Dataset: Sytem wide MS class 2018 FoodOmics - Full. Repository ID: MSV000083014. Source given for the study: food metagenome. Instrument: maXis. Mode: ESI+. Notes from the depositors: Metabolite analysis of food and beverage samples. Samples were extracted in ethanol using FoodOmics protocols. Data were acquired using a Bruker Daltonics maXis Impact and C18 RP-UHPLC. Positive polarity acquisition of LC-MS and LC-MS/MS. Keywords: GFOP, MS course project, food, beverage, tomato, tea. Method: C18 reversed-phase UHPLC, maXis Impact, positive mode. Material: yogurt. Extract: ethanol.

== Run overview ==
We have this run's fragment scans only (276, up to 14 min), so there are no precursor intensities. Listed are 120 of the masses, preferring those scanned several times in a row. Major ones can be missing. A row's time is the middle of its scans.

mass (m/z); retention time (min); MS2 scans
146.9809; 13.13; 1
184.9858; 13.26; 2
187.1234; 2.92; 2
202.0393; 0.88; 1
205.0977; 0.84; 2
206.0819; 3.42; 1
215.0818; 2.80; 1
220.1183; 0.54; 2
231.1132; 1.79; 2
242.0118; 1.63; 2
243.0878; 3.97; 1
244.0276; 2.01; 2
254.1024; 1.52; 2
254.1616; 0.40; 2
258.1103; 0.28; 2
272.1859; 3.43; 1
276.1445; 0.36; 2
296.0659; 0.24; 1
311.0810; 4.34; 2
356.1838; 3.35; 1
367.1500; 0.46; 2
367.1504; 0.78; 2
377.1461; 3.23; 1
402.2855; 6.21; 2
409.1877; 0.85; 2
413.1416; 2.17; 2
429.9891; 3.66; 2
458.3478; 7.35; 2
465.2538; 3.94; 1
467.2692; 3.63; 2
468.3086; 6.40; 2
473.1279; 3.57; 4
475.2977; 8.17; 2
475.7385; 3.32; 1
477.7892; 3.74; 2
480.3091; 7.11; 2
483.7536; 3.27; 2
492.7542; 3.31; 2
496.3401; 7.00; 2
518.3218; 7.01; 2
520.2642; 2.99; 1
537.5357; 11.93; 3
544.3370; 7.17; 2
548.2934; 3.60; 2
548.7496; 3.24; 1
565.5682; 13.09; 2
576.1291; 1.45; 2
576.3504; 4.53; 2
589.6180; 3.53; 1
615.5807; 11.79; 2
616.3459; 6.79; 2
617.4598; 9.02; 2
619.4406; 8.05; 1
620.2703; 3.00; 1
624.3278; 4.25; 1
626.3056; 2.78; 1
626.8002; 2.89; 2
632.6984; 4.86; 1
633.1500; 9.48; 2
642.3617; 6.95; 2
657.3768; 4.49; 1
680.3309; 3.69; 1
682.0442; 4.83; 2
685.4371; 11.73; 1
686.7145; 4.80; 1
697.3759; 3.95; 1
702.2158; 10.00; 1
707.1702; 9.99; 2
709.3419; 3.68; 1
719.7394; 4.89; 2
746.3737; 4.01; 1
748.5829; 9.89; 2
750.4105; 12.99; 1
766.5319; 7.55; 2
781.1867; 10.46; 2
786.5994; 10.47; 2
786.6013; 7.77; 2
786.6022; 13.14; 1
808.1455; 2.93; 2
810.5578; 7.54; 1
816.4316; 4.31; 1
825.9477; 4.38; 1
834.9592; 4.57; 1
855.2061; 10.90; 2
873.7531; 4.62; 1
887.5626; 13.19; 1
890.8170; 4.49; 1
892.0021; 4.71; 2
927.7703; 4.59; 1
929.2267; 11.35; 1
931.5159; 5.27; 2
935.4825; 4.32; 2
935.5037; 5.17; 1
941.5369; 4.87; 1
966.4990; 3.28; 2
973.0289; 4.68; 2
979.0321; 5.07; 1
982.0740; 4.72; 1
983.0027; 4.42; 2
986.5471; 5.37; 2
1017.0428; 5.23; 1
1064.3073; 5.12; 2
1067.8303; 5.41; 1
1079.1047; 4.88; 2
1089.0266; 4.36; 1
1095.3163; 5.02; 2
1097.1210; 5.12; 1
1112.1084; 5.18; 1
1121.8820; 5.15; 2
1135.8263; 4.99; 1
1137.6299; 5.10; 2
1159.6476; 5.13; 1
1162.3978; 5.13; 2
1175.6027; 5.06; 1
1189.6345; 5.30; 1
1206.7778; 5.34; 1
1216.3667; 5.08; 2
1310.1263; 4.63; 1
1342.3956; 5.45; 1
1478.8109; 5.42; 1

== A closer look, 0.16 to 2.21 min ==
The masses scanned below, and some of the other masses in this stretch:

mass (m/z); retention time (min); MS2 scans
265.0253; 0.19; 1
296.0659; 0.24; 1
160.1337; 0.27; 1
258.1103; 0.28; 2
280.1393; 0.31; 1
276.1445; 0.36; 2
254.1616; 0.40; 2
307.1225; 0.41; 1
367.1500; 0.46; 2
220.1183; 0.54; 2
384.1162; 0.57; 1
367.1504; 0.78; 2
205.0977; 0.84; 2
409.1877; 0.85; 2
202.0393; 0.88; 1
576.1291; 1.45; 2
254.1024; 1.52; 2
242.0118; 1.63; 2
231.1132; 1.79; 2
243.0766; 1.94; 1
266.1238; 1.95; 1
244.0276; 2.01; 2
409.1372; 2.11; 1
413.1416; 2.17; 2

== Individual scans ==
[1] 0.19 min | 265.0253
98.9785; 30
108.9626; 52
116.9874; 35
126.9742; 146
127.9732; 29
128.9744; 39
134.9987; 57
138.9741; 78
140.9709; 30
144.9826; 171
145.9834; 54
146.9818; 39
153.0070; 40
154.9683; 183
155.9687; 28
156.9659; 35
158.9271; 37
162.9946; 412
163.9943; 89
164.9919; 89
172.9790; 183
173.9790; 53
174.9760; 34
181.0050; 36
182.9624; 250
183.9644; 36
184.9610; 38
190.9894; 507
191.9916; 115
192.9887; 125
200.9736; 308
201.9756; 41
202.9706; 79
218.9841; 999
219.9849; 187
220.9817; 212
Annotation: Reads as inorganic or metal-containing ion.

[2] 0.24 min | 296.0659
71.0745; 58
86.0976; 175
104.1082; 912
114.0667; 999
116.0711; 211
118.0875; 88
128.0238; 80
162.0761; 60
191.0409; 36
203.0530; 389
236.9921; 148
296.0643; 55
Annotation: Losses from the precursor: C3H9N to 236.9921. Best ion formula, uncertain: C8H20KNO6P+. This scan alone may not settle the call.

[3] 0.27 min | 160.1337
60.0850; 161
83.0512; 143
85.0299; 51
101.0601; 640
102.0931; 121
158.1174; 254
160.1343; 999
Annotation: Losses from the precursor: C3H9N to 101.0601. Ion formula C8H18NO2+; adduct and structure open. This scan alone may not settle the call.

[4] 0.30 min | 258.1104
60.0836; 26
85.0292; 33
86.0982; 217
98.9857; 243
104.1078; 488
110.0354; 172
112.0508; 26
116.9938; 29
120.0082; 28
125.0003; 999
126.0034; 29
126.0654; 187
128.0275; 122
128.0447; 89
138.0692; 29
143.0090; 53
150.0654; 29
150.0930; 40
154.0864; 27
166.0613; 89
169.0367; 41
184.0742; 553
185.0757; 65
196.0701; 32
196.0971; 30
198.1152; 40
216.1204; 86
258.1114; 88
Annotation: Ion formula C8H21NO6P+; adduct and structure open. Likely class: Glycerophospholipids. This scan alone may not settle the call.

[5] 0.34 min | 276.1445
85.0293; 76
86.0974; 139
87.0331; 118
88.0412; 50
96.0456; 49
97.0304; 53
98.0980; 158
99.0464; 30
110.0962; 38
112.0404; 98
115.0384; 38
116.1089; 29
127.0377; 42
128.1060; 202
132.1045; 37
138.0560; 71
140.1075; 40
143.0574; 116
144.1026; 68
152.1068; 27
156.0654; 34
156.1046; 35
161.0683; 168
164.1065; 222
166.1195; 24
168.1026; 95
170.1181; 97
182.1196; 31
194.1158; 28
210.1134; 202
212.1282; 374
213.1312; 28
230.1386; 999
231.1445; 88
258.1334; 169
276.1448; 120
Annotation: Losses from the precursor: CH2O2 to 230.1386, CH2O2 + H2O to 212.1282. Fragment formulas: 212.1282 C11H18NO3+, 210.1134 C11H16NO3+, 170.1181 C9H16NO2+, 168.1026 C9H14NO2+, 112.0404 C5H6NO2+, 86.0974 C5H12N+. Ion formula C12H22NO6+; adduct and structure open.

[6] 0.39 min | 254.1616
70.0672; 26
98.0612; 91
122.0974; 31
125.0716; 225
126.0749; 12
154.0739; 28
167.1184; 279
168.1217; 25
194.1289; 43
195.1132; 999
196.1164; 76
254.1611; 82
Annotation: Assigned product ions: 195.1132 C10H15N2O2+, 167.1184 C9H15N2O+, 125.0716 C6H9N2O+. Tentatively Verpacamide A, NC(N)=NCCCC1NC(=O)C2CCCN2C1=O or a related isomer (C11H19N5O2, [M+H]+). Likely class: Carboxylic acids and derivatives.

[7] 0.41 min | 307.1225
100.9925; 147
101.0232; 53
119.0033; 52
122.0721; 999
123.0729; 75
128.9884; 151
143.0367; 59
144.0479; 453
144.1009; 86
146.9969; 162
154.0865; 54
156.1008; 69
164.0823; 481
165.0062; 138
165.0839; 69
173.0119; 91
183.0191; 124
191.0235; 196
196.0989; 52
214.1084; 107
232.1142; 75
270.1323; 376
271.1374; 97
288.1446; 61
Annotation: Peaks explained: 164.0823 C8H10N3O+, 154.0865 C8H12NO2+, 144.0479 C6H10NOS+, 122.0721 C6H8N3+. Best ion formula, uncertain: C14H19N4O2S+.
Possible structures for C14H19N4O2S [M]+ (probability):
  CC(=O)OCCc1sc[n+](Cc2cnc(C)nc2N)c1C: 0.13
  CC(=O)Nc1ccc(C[n+]2csc(CCO)c2C)c(N)n1: 0.09
  none of these: 0.78

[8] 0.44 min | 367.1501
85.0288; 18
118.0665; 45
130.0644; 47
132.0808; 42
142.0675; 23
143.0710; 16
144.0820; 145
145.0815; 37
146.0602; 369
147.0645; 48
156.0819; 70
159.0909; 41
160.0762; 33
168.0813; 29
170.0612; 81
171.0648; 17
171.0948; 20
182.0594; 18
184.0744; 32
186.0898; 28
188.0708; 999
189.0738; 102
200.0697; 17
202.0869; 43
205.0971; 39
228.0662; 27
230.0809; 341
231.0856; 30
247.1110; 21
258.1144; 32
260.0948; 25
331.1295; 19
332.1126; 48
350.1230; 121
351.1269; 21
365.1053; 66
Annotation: Assigned ions: 188.0708 C11H10NO2+, 170.0612 C11H8NO+, 156.0819 C11H10N+, 146.0602 C9H8NO+, 144.0820 C10H10N+, 118.0665 C8H8N+. Ion C17H23N2O7+, likely [M+H]+ of C17H22N2O7; structure open.
Possible structures for C17H22N2O7 [M+H]+ (probability):
  Tryptophan 2-C-mannoside, NC(Cc1c(C2OC(CO)C(O)C(O)C2O)[nH]c2ccccc12)C(=O)O: 0.29
  1-beta-D-Glucopyranosyl-L-tryptophan, NC(Cc1cn(C2OC(CO)C(O)C(O)C2O)c2ccccc12)C(=O)O: 0.09
  NC(Cc1c[nH]c2ccccc12)C(=O)OC1C(O)OC(CO)C(O)C1O: 0.04
  none of these: 0.58

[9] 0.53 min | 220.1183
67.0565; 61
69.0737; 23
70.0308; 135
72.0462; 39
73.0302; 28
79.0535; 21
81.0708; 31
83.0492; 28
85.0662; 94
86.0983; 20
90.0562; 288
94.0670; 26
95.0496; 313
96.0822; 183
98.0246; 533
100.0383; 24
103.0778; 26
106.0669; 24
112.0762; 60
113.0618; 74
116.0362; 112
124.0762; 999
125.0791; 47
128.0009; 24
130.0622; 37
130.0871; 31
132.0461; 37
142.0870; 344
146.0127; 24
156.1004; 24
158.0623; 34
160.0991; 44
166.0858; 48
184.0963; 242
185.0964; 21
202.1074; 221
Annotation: Losses from the precursor: H2O to 202.1074. [M+H]+ of C9H17NO5, probably pantothenic acid, CC(C)(CO)C(O)C(=O)NCCC(=O)O. This scan alone may not settle the call.
Possible structures for C9H17NO5 [M+H]+ (probability):
  pantothenic acid, CC(C)(CO)C(O)C(=O)NCCC(=O)O: 0.76
  3-[(3,5-dihydroxy-3-methylpentanoyl)amino]propanoic acid, CC(O)(CCO)CC(=O)NCCC(=O)O: 0.03
  none of these: 0.21

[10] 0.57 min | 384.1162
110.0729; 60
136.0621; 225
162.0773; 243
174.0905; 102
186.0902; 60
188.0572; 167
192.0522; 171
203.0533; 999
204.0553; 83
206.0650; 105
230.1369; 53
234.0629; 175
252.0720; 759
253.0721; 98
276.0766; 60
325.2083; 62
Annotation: Peaks explained: 252.0720 C8H14NO8+, 136.0621 C5H6N5+. [M+H]+ of C14H17N5O8, probably S-N6-succinyladenosine, O=C(O)CC(Nc1ncnc2c1ncn2C1OC(CO)C(O)C1O)C(=O)O.
Possible structures for C14H17N5O8 [M+H]+ (probability):
  S-N6-succinyladenosine, O=C(O)CC(Nc1ncnc2c1ncn2C1OC(CO)C(O)C1O)C(=O)O: 0.72
  none of these: 0.28

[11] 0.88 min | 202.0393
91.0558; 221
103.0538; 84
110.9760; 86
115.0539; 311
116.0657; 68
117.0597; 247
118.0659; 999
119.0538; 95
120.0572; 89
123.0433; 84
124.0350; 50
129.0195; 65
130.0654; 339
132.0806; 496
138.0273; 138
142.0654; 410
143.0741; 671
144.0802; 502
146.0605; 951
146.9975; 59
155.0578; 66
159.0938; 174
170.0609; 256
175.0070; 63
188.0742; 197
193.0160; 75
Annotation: No annotation.

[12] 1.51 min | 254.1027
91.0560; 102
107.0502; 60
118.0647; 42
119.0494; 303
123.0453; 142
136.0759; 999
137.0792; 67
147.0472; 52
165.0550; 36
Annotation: Assigned ions: 136.0759 C8H10NO+, 119.0494 C8H7O+. Tentatively N-Lactoyl-tyrosine (N-Lac-Tyr), CC(O)C(=O)NC(Cc1ccc(O)cc1)C(=O)O (C12H15NO5, [M+H]+). Likely class: Carboxylic acids and derivatives.
Possible structures for C12H15NO5 [M+H]+ (probability):
  N-Lactoyl-tyrosine (N-Lac-Tyr), CC(O)C(=O)NC(Cc1ccc(O)cc1)C(=O)O: 0.67
  none of these: 0.33

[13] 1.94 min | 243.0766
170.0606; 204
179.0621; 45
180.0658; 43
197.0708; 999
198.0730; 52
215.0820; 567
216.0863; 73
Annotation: Losses from the precursor: CO to 215.0820, CH2O2 to 197.0708. Best ion formula, uncertain: C13H11N2O3+. This ion alone may not settle the call.

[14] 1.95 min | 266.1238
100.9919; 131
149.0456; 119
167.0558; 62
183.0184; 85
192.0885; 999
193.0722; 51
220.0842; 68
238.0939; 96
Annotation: Fragment formulas: 238.0939 C9H12N5O3+, 220.0842 C9H10N5O2+, 192.0885 C8H10N5O+, 149.0456 C6H5N4O+. Ion C11H16N5O3+, likely [M+H]+ of C11H15N5O3; structure open.

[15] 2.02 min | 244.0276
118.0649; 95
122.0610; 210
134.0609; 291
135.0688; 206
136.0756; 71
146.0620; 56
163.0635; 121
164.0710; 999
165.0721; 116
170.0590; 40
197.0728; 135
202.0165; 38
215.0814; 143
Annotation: Assigned ions: 164.0710 C9H10NO2+, 134.0609 C8H8NO+, 122.0610 C7H8NO+, 118.0649 C8H8N+. Ion C9H10NO5S+, likely [M+H]+ of C9H9NO5S; structure open. Likely class: Organic sulfuric acids and derivatives.
Possible structures for C9H9NO5S [M+H]+ (probability):
  O=C1CCc2cc(OS(=O)(=O)O)ccc2N1 (in silico): 0.20
  none of these: 0.80

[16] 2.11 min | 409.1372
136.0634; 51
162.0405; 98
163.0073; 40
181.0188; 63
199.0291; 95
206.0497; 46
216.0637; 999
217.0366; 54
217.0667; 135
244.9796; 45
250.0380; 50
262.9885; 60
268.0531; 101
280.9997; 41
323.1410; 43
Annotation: Ion formula C20H22N2NaO6+; adduct and structure open. This ion alone may not settle the call.

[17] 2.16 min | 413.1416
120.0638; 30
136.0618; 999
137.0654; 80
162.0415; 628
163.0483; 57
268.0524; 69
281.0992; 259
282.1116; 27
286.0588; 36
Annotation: Assigned product ions: 281.0992 C9H17N2O8+, 162.0415 C6H4N5O+. N6-Threonylcarbamoyladenosine, C15H20N6O8, [M+H]+, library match (level 2). SMILES CC(O)C(NC(=O)Nc1ncnc2c1ncn2C1OC(CO)C(O)C1O)C(=O)O Stereochemistry is not determined. Compound class: Nucleosides, nucleotides, and analogues / Purine nucleosides.

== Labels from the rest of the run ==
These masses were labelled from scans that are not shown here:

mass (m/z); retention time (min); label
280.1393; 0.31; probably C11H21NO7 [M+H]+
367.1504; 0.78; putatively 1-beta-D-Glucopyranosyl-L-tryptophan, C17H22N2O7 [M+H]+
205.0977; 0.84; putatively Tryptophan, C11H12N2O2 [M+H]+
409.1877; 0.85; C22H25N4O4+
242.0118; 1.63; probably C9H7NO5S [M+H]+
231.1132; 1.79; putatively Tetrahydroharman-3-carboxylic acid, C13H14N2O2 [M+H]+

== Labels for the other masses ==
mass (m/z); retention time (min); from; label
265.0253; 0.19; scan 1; probably an inorganic or metal-containing ion
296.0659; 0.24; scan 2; tentatively C8H20KNO6P+
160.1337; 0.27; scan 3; probably C8H18NO2+
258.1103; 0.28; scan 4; probably C8H21NO6P+
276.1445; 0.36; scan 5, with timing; probably C12H22NO6+, though it may just be [M+Na]+ of the molecule that gives 254.1616 (tentatively Verpacamide A or an isomer)
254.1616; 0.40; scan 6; tentatively Verpacamide A or an isomer, C11H19N5O2 [M+H]+
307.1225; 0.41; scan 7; tentatively C14H19N4O2S+
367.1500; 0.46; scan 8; probably C17H22N2O7 [M+H]+
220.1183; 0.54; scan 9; likely pantothenic acid, C9H17NO5 [M+H]+
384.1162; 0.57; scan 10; likely S-N6-succinyladenosine, C14H17N5O8 [M+H]+
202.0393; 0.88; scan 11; unknown
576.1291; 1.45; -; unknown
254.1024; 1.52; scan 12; tentatively N-Lactoyl-tyrosine (N-Lac-Tyr), C12H15NO5 [M+H]+
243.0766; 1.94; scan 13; tentatively C13H11N2O3+
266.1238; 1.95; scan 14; probably C11H15N5O3 [M+H]+
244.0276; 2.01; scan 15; probably C9H9NO5S [M+H]+
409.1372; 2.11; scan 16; probably C20H22N2NaO6+
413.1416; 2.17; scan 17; putatively N6-Threonylcarbamoyladenosine, C15H20N6O8 [M+H]+